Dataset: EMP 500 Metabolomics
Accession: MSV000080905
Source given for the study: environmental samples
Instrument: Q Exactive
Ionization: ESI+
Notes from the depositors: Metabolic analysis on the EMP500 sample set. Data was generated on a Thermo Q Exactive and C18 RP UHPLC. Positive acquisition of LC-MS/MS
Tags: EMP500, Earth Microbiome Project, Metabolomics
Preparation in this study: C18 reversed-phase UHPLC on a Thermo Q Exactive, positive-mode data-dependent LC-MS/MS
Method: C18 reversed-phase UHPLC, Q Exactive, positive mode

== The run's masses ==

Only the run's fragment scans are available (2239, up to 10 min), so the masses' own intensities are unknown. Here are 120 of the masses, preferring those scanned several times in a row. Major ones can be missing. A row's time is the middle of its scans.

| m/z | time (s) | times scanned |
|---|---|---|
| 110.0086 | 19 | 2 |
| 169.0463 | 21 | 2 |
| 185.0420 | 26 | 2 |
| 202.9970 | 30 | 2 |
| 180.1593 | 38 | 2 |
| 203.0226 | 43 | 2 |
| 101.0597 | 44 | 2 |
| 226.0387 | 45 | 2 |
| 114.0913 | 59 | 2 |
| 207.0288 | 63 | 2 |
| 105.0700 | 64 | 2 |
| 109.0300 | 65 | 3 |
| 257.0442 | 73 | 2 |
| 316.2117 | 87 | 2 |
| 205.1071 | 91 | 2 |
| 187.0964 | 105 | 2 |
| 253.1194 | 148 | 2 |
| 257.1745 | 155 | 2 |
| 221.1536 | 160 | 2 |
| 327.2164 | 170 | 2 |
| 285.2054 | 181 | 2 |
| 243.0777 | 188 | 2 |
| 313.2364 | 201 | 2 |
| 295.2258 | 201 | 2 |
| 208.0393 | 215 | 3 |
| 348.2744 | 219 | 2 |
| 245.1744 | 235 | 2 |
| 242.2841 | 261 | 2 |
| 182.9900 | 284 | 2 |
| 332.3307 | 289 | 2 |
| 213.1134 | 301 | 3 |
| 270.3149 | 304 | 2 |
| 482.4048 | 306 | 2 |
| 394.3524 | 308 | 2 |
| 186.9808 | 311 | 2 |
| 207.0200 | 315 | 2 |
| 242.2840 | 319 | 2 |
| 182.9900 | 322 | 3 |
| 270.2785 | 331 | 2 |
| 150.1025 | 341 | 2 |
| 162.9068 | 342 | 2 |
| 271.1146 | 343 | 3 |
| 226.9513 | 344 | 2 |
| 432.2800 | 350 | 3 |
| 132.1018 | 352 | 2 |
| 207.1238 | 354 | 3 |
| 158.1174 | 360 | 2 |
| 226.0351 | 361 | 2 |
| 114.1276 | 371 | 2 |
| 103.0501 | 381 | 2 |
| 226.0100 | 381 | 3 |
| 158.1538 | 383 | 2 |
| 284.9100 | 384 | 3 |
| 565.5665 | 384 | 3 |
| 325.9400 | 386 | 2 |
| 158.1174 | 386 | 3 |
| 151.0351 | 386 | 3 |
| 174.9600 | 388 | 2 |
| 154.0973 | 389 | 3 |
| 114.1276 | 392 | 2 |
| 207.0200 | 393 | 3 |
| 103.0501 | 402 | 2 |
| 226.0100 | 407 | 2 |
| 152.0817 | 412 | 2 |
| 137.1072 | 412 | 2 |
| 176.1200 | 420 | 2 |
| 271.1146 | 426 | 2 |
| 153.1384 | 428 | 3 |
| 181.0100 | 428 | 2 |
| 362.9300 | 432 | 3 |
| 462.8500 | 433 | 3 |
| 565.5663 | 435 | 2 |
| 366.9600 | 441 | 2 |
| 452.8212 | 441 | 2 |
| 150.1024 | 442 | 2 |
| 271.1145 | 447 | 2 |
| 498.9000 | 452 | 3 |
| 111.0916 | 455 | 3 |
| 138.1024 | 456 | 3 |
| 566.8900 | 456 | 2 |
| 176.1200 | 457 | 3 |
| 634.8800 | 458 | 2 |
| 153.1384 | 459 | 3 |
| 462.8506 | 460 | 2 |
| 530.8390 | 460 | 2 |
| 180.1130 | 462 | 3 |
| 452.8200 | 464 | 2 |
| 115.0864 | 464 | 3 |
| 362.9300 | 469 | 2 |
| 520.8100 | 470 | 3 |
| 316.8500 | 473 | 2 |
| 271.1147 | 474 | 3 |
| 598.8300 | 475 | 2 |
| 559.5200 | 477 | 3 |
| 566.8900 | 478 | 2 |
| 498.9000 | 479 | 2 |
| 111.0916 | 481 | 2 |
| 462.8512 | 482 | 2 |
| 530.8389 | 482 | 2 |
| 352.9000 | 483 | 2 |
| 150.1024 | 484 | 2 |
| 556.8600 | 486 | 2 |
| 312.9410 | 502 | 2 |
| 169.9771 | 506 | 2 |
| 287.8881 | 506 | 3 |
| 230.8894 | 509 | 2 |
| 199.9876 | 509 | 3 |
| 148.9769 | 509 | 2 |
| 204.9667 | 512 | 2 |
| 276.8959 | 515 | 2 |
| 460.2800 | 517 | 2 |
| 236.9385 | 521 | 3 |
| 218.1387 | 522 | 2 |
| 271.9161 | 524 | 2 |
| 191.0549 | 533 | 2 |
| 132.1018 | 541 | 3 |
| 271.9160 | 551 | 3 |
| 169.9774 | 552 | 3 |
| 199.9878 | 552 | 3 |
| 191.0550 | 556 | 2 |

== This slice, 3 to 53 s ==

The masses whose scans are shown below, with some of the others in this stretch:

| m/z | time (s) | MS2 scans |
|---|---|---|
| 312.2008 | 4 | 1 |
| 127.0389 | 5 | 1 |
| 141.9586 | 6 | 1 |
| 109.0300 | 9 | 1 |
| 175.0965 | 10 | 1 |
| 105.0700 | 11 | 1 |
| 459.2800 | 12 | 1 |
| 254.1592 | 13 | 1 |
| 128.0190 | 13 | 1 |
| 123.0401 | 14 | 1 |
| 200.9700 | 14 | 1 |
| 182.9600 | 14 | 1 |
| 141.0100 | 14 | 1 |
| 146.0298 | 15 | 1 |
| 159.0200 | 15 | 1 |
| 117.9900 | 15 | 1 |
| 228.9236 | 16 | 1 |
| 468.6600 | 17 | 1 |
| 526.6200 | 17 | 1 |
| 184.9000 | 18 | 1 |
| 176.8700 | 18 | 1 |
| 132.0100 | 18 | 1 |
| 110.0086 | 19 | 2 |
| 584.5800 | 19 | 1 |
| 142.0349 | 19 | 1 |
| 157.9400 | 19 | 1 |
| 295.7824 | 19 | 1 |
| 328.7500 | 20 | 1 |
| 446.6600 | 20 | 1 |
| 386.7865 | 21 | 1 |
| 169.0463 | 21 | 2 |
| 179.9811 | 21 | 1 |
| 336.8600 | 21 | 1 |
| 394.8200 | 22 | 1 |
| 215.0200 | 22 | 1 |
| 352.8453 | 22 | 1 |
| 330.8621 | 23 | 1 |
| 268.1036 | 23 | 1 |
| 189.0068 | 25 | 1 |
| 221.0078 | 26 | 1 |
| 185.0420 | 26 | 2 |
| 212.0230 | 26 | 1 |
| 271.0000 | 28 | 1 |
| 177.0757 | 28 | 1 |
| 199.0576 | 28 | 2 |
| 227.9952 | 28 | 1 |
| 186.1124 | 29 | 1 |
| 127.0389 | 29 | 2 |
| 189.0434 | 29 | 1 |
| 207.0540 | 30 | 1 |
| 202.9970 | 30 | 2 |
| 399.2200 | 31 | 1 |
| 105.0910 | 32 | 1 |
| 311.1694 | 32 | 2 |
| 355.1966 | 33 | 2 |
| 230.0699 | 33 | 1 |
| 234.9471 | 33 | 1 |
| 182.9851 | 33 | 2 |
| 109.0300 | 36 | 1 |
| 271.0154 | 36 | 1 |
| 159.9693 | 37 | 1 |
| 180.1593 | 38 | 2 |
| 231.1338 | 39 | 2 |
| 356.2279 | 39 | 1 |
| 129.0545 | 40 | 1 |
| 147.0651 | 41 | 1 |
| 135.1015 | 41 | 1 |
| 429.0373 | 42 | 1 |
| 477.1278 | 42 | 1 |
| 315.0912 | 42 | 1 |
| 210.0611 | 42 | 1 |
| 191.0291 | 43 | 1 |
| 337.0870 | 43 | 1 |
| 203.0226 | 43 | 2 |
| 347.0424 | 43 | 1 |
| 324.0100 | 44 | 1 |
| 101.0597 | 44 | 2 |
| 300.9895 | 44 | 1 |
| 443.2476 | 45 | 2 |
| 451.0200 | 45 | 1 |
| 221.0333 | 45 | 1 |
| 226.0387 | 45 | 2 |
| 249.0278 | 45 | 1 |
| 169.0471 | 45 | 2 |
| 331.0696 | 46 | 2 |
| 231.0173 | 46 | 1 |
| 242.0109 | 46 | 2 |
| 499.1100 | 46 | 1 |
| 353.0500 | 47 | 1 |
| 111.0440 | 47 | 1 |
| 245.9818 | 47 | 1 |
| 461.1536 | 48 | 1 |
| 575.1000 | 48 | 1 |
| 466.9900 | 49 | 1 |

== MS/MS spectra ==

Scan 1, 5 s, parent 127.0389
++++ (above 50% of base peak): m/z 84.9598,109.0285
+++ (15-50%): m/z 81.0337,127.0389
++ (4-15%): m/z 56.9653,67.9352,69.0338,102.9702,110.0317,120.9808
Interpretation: The ion is C6H7O3+. (p = 1.00).
Fragment ions: 127.0389 C6H7O3+ precursor; 109.0285 C6H5O2+; 81.0337 C5H5O+; 69.0338 C4H5O+

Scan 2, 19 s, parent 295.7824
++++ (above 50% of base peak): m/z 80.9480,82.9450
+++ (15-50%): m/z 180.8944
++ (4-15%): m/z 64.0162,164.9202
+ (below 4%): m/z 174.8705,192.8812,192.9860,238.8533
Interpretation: Likely inorganic or metal-containing ion. (p = 0.65)

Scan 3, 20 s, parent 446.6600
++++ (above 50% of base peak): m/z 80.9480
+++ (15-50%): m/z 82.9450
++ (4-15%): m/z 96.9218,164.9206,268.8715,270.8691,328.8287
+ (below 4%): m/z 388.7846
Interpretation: Likely inorganic or metal-containing ion. (p = 0.80)

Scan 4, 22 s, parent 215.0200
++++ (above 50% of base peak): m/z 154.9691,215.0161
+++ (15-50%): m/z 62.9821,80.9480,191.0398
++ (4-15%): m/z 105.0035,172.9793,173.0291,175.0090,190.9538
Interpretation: Likely inorganic or metal-containing ion. (p = 0.80)

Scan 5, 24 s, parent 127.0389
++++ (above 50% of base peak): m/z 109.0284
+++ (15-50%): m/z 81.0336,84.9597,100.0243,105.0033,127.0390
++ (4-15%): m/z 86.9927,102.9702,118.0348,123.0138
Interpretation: The ion is C6H7O3+. (p = 1.00).
Fragment ions: 127.0390 C6H7O3+ precursor; 109.0284 C6H5O2+; 81.0336 C5H5O+

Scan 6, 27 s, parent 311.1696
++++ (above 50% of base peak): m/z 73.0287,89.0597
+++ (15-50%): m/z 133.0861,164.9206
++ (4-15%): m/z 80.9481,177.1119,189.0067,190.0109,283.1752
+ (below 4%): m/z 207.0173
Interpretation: C13H27O8+; most likely C13H26O8 as [M+H]+. No structure assigned. (p = 0.96).
Fragment ions: 283.1752 C12H27O7+; 177.1119 C8H17O4+; 133.0861 C6H13O3+; 89.0597 C4H9O2+; 73.0287 C3H5O2+
Candidates for C13H26O8 [M+H]+, with the chance of each: O=COCCOCCOCCOCCOCCOCCO, p=57%; O=C(O)CCOCCOCCOCCOCCOCCO, p=3%; not listed, p=40%

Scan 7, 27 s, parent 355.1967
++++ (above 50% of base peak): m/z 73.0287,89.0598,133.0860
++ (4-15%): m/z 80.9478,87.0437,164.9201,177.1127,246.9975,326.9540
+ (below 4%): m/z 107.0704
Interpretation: C15H31O9+; most likely C15H30O9 as [M+H]+. No structure assigned. (p = 0.98). Likely class: Carboxylic acids and derivatives.
Fragment ions: 177.1127 C8H17O4+; 133.0860 C6H13O3+; 89.0598 C4H9O2+; 87.0437 C4H7O2+; 73.0287 C3H5O2+
Candidates for C15H30O9 [M+H]+, with the chance of each: O=COCCOCCOCCOCCOCCOCCOCCO (in silico), p=22%; not listed, p=78%

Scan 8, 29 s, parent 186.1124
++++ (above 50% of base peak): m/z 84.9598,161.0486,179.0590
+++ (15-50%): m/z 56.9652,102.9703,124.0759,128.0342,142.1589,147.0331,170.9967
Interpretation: Best ion formula, uncertain: C9H16NO3+. Some main peaks are unassigned, so the spectrum may be mixed.

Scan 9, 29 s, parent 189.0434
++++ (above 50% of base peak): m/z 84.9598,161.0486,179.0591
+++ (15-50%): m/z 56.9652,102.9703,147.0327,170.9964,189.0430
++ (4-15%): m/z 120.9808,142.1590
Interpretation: Likely calcium adduct ion: CaC6H13O4+. (p = 0.85)

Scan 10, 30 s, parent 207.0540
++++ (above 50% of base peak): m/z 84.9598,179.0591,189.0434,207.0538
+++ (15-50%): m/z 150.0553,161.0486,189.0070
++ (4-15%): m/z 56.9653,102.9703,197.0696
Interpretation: Likely calcium adduct ion: CaC6H15O5+. (p = 0.88)

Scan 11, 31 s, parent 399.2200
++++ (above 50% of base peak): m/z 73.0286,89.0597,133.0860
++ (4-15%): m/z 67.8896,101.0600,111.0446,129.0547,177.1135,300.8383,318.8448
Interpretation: C17H35O10+; most likely C17H34O10 as [M+H]+. No structure assigned. (p = 0.92).
Fragment ions: 133.0860 C6H13O3+; 129.0547 C6H9O3+; 111.0446 C6H7O2+; 101.0600 C5H9O2+; 89.0597 C4H9O2+; 73.0286 C3H5O2+
Candidates for C17H34O10 [M+H]+, with the chance of each: O=COCCOCCOCCOCCOCCOCCOCCOCCO (in silico), p=17%; O=C(O)CCOCCOCCOCCOCCOCCOCCOCCO, p=15%; not listed, p=68%

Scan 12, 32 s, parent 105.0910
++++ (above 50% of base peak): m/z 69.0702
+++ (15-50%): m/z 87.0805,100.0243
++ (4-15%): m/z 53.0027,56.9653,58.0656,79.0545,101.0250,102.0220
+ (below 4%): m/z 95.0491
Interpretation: Best ion formula, uncertain: C5H13O2+. May be an in-source fragment. (p = 0.76).
Fragment ions: 87.0805 C5H11O+; 69.0702 C5H9+

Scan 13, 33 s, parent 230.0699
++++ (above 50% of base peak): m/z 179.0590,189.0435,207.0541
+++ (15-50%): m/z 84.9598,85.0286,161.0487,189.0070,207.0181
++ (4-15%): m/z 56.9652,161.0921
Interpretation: Likely calcium adduct ion: CaC8H16NO4+. (p = 0.67)

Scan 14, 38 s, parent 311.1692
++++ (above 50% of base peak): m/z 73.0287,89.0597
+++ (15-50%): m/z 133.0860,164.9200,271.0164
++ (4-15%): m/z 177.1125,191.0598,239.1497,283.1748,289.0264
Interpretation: C13H27O8+; most likely C13H26O8 as [M+H]+. No structure assigned. (p = 0.95). Likely class: Carboxylic acids and derivatives.
Fragment ions: 283.1748 C12H27O7+; 239.1497 C10H23O6+; 177.1125 C8H17O4+; 133.0860 C6H13O3+; 89.0597 C4H9O2+; 73.0287 C3H5O2+
Candidates for C13H26O8 [M+H]+, with the chance of each: O=COCCOCCOCCOCCOCCOCCO, p=57%; O=C(O)CCOCCOCCOCCOCCOCCO, p=3%; not listed, p=40%

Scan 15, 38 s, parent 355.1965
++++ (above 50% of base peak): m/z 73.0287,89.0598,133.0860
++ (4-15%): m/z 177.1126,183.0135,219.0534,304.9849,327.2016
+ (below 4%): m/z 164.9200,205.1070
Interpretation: C15H31O9+; most likely C15H30O9 as [M+H]+. No structure assigned. (p = 0.98).
Fragment ions: 327.2016 C14H31O8+; 183.0135 C4H7O8+; 177.1126 C8H17O4+; 133.0860 C6H13O3+; 89.0598 C4H9O2+; 73.0287 C3H5O2+
Candidates for C15H30O9 [M+H]+, with the chance of each: O=COCCOCCOCCOCCOCCOCCOCCO (in silico), p=22%; not listed, p=78%

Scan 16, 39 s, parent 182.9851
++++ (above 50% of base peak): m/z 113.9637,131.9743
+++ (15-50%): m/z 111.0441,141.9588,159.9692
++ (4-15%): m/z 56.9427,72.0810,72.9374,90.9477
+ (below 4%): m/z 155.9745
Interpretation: Likely inorganic or metal-containing ion. (p = 0.80)

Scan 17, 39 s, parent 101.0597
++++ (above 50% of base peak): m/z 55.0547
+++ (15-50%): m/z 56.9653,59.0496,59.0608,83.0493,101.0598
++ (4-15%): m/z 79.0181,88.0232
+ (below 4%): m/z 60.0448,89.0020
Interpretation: The ion is C5H9O2+. May be an in-source fragment. (p = 0.97).
Fragment ions: 101.0598 C5H9O2+ precursor; 83.0493 C5H7O+; 59.0496 C3H7O+; 55.0547 C4H7+

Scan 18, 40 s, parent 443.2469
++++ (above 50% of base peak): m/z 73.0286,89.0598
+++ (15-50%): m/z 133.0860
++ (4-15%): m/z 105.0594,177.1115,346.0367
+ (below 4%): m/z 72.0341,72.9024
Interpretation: C19H39O11+; most likely C19H38O11 as [M+H]+. No structure assigned. (p = 0.76).
Fragment ions: 177.1115 C8H17O4+; 133.0860 C6H13O3+; 89.0598 C4H9O2+; 73.0286 C3H5O2+
Candidates for C19H38O11 [M+H]+, with the chance of each: O=COCCOCCOCCOCCOCCOCCOCCOCCOCCO (in silico), p=17%; O=C(O)CCOCCOCCOCCOCCOCCOCCOCCOCCO, p=5%; not listed, p=78%

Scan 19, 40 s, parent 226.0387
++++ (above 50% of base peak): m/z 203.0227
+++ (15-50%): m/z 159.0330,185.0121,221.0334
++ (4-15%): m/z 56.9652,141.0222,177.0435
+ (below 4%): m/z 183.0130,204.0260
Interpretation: Likely calcium adduct ion: CaC8H12NO4+. (p = 0.88)

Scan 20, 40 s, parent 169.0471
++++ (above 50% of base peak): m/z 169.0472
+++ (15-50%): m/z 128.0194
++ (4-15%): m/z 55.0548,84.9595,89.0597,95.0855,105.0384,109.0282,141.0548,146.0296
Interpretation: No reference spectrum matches. Formula: undetermined. Fragments with one fitting formula: 89.0597 C4H9O2+, 55.0548 C4H7+.

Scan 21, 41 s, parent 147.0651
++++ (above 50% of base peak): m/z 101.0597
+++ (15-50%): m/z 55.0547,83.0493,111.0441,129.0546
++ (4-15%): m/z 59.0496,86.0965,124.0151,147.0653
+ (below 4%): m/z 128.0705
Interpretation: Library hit: adipic acid; C6H10O4; [M+H]+; O=C(O)CCCCC(=O)O.
Fragment ions: 147.0653 C6H11O4+ precursor; 129.0546 C6H9O3+; 111.0441 C6H7O2+; 101.0597 C5H9O2+; 83.0493 C5H7O+; 59.0496 C3H7O+; 55.0547 C4H7+

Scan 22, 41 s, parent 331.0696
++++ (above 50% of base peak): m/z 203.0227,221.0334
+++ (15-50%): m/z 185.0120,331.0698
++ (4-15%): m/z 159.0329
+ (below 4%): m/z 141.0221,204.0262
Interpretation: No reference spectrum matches. Tentative formulas, best first: C10H21O8P2+ 0.46; C11H15N4O6S+ 0.26. Losses from the precursor: C6H10O4 to 185.0120.

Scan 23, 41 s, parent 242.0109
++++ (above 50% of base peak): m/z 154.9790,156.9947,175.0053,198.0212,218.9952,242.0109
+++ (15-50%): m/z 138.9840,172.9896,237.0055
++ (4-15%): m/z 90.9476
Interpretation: Likely iron adduct ion: FeC8H12NO4+. (p = 0.91)

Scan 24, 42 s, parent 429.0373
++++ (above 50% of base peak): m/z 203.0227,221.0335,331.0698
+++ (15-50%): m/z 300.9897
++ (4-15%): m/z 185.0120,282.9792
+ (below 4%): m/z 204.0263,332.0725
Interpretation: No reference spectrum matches. Tentative formulas, best first: C19H13N2O8S+ 0.09.

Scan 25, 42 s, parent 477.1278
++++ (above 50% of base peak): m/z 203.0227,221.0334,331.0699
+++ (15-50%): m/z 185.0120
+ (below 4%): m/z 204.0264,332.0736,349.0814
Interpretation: Likely metal adduct ion. (p = 0.73)

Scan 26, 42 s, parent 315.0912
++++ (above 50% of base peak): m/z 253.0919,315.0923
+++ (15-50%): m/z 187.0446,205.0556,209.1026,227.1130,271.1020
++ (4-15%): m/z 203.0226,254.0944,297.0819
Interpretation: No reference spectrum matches. Formula: undetermined. Losses from the precursor: H2O to 297.0819, CO2 to 271.1020.

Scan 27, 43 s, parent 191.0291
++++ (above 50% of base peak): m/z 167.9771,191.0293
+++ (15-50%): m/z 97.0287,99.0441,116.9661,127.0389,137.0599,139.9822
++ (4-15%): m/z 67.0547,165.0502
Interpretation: Comes out with scan 21, and the two masses fit one molecule, C6H10O4, as [M+H]+ there and [M+2Na-H]+ here. From this scan alone: Likely inorganic or metal-containing ion. A better scan would help confirm this. (p = 0.78)

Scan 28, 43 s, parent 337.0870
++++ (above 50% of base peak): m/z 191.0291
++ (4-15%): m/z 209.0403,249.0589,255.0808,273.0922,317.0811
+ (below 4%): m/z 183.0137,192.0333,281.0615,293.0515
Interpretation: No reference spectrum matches. Formula: undetermined. Losses from the precursor: HF to 317.0811, C6H10O4 to 191.0291.

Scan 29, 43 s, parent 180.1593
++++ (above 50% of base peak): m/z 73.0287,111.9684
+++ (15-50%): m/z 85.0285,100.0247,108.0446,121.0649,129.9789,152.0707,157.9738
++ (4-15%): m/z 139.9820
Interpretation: Likely inorganic or metal-containing ion. A better scan would help confirm this. (p = 0.78)

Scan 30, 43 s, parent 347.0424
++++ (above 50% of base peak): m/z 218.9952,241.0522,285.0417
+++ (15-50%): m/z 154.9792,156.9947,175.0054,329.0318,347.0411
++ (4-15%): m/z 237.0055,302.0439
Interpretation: Likely metal adduct ion. (p = 0.59)

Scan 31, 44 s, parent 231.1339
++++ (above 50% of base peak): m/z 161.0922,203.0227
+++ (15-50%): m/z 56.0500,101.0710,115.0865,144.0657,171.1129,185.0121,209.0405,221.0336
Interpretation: Best ion formula, uncertain: C10H19N2O4+. (p = 0.58).
Fragment ions: 171.1129 C8H15N2O2+; 161.0922 C6H13N2O3+; 144.0657 C6H10NO3+; 115.0865 C5H11N2O+; 101.0710 C4H9N2O+; 56.0500 C3H6N+
Candidates for C10H18N2O4 [M+H]+, with the chance of each: CCCC(=O)NC(CCCC(N)=O)C(=O)O (in silico), p=13%; not listed, p=87%

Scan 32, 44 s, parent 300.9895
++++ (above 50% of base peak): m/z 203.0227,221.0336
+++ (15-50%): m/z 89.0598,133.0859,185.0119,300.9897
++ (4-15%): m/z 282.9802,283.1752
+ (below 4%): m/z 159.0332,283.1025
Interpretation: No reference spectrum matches. Formula: undetermined. Losses from the precursor: SO3 to 221.0336. Fragments with one fitting formula: 89.0598 C4H9O2+.

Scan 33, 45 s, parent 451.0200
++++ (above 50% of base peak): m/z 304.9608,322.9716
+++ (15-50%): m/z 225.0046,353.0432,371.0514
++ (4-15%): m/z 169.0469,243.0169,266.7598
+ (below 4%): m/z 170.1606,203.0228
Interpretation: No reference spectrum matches. Formula: undetermined. Losses from the precursor: H3PO4 to 353.0432, C6H10O4 to 304.9608.

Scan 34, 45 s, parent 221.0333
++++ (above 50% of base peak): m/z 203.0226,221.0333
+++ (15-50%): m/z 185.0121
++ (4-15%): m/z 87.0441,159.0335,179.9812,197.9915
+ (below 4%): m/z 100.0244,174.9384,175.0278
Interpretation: Likely metal adduct ion. (p = 0.81)

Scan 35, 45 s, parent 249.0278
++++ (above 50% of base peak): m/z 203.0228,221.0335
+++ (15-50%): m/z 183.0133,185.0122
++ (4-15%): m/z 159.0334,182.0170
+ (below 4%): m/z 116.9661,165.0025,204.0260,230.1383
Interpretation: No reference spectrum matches. Formula: undetermined. Losses from the precursor: CO to 221.0335, CH2O2 to 203.0228, CH2O2 + H2O to 185.0122.

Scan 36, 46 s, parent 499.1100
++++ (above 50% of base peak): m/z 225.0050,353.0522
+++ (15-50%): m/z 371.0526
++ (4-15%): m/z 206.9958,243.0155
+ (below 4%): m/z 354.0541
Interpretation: Tentatively Sornidipine, COC(=O)C1=C(C)NC(C)=C(C(=O)OC2COC3C(O)COC23)C1c1ccccc1[N+](=O)[O-] (C22H24N2O9, [M+K]+). This ion alone may not settle the call. (p = 0.60).
Fragment ions: 353.0522 C16H14KN2O5+; 243.0155 C10H8KN2O3+; 225.0050 C10H6KN2O2+

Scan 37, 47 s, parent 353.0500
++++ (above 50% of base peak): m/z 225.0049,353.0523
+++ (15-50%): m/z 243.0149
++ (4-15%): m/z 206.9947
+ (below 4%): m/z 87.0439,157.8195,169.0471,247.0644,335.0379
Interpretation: Best ion formula, uncertain: C15H13O10+. This ion alone may not settle the call.

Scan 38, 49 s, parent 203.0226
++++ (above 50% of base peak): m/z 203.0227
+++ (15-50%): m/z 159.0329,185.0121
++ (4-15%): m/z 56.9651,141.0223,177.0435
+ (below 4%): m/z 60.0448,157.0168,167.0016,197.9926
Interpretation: Likely calcium adduct ion: CaC6H11O5+. (p = 0.60)

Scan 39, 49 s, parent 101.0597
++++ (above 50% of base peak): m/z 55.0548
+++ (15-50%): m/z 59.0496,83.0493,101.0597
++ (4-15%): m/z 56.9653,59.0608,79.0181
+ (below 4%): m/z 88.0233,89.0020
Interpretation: [M+H]+ of C5H8O2; probably 5-valerolactone, O=C1CCCCO1 or a near isomer. (p = 0.74).
Fragment ions: 101.0597 C5H9O2+ precursor; 83.0493 C5H7O+; 59.0496 C3H7O+; 55.0548 C4H7+
Candidates for C5H8O2 [M+H]+, with the chance of each: 5-valerolactone, O=C1CCCCO1, p=39%; Gamma-Valerolactone, CC1CCC(=O)O1, p=4%; not listed, p=57%

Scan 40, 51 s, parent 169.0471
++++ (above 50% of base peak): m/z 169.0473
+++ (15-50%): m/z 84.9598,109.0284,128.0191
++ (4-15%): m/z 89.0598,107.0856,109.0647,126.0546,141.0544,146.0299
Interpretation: Comes out with scan 21, and the two masses fit one molecule, C6H10O4, as [M+H]+ there and [M+Na]+ here. From this scan alone: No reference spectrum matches. Formula: undetermined. Fragments with one fitting formula: 89.0598 C4H9O2+.

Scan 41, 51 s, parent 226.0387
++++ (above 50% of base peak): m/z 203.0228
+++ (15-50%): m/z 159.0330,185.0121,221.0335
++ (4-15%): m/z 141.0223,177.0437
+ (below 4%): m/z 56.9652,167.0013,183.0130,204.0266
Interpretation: Likely calcium adduct ion: CaC8H12NO4+. (p = 0.88)

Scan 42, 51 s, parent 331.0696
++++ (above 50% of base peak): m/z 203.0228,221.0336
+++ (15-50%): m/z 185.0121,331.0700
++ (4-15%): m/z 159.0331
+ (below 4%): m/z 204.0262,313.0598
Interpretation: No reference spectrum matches. Tentative formulas, best first: C10H21O8P2+ 0.50; C11H15N4O6S+ 0.30. The first would be C10H20O8P2 as [M+H]+. Assuming C10H21O8P2+: assigned ions: 221.0336 C4H15O6P2+, 203.0228 C4H13O5P2+, 185.0121 C4H11O4P2+, 159.0331 C3H13O3P2+. Losses from the precursor: C6H10O4 to 185.0121.

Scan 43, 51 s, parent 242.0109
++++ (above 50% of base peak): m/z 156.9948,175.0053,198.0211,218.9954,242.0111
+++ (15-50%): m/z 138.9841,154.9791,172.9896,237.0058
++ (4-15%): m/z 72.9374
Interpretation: Likely iron adduct ion: FeC8H12NO4+. (p = 0.91)

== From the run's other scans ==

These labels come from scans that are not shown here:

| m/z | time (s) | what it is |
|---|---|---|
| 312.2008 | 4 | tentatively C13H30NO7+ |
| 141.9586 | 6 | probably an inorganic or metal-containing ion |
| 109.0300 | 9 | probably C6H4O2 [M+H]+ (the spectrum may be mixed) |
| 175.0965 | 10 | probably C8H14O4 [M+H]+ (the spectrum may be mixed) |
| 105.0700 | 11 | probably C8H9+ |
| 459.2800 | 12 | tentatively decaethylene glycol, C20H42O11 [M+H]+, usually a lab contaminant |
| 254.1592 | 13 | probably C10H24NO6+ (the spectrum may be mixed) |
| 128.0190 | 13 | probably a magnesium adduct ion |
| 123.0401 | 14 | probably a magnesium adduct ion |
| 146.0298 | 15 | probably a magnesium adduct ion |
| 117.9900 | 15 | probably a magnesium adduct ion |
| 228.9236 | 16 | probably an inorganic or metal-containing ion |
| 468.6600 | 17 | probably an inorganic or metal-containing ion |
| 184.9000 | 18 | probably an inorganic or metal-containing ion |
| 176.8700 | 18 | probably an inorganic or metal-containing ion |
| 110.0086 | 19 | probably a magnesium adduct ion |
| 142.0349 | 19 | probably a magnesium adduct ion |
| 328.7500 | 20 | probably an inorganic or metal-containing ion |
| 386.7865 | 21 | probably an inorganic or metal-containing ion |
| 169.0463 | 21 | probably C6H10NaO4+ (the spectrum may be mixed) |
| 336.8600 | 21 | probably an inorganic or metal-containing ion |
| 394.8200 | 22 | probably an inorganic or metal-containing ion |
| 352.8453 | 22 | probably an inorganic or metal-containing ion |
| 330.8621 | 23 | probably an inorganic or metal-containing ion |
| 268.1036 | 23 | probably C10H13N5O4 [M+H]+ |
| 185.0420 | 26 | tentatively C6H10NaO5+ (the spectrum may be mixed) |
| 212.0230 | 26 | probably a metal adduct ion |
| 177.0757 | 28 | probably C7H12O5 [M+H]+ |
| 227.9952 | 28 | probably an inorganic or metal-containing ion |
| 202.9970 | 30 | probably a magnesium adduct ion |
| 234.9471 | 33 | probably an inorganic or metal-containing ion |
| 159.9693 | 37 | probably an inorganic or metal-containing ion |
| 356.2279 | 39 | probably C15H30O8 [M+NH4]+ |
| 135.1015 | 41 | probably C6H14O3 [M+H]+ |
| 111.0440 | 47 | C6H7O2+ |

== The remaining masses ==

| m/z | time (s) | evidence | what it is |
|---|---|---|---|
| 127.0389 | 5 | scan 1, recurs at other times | C6H7O3+ (perhaps background, or a peak's tail) |
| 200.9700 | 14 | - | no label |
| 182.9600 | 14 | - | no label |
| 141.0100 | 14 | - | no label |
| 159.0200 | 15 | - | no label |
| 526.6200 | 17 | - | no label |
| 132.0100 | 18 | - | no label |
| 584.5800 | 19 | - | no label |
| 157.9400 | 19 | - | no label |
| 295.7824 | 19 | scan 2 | probably an inorganic or metal-containing ion |
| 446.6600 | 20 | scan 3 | probably an inorganic or metal-containing ion |
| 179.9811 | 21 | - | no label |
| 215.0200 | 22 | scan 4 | probably an inorganic or metal-containing ion |
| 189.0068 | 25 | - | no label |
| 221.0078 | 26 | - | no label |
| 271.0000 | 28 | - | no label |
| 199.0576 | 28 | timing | probably [M+Na]+ of the molecule that gives 177.0757 (C7H12O5) |
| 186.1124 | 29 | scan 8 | tentatively C9H16NO3+ (the spectrum may be mixed) |
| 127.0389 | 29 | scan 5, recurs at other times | C6H7O3+ (perhaps background, or a peak's tail) |
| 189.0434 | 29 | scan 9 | probably a calcium adduct ion |
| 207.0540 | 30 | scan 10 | probably a calcium adduct ion |
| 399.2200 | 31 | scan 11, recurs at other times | probably C17H34O10 [M+H]+ (perhaps background, or a peak's tail) |
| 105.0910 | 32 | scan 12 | tentatively C5H13O2+ |
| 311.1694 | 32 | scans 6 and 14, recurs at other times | probably C13H26O8 [M+H]+ (perhaps background, or a peak's tail) |
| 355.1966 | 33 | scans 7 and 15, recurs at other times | probably C15H30O9 [M+H]+ (perhaps background, or a peak's tail) |
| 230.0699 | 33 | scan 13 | probably a calcium adduct ion |
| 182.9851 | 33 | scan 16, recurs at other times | probably an inorganic or metal-containing ion (perhaps background, or a peak's tail) |
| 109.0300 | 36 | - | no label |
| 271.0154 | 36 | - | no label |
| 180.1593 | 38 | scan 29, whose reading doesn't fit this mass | no label |
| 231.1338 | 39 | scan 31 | tentatively C10H19N2O4+ |
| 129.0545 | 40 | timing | probably [M+H-H2O]+ of the molecule that gives 147.0651 (putatively adipic acid) |
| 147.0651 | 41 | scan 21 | putatively adipic acid, C6H10O4 [M+H]+ |
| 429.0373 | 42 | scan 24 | no label |
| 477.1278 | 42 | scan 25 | probably a metal adduct ion |
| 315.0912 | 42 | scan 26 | no label |
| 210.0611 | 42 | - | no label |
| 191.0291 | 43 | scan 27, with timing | probably [M+2Na-H]+ of the molecule that gives 147.0651 (putatively adipic acid) |
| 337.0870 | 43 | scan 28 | no label |
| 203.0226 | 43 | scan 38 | probably a calcium adduct ion |
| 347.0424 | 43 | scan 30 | probably a metal adduct ion |
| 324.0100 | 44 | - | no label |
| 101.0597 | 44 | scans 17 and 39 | likely 5-valerolactone or an isomer, C5H8O2 [M+H]+ |
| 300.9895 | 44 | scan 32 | no label |
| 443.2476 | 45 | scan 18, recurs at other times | probably C19H38O11 [M+H]+ (perhaps background, or a peak's tail) |
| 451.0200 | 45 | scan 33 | no label |
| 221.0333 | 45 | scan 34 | probably a metal adduct ion |
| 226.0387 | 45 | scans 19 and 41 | probably a calcium adduct ion |
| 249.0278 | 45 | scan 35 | no label |
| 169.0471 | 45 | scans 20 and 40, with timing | probably [M+Na]+ of the molecule that gives 147.0651 (putatively adipic acid) |
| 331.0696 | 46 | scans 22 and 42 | no label |
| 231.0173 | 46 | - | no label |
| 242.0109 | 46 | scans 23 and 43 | probably an iron adduct ion |
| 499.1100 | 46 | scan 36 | tentatively Sornidipine, C22H24N2O9 [M+K]+ |
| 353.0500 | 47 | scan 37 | tentatively C15H13O10+ |
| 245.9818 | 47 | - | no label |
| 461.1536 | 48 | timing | probably [M+H]+ of the molecule that gives 499.1100 (tentatively Sornidipine) |
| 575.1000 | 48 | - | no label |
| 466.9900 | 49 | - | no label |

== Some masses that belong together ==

- At 28 s, 2 masses probably come from one molecule, C7H12O5: 177.0757 [M+H]+ and 199.0576 [M+Na]+.
- At 41 s, 4 masses probably come from one molecule, putatively adipic acid (C6H10O4): 147.0651 [M+H]+, 169.0471 [M+Na]+, 129.0545 [M+H-H2O]+ and 191.0291 [M+2Na-H]+.
- At 46 s, 2 masses probably come from one molecule, tentatively Sornidipine (C22H24N2O9): 499.1100 [M+K]+ and 461.1536 [M+H]+.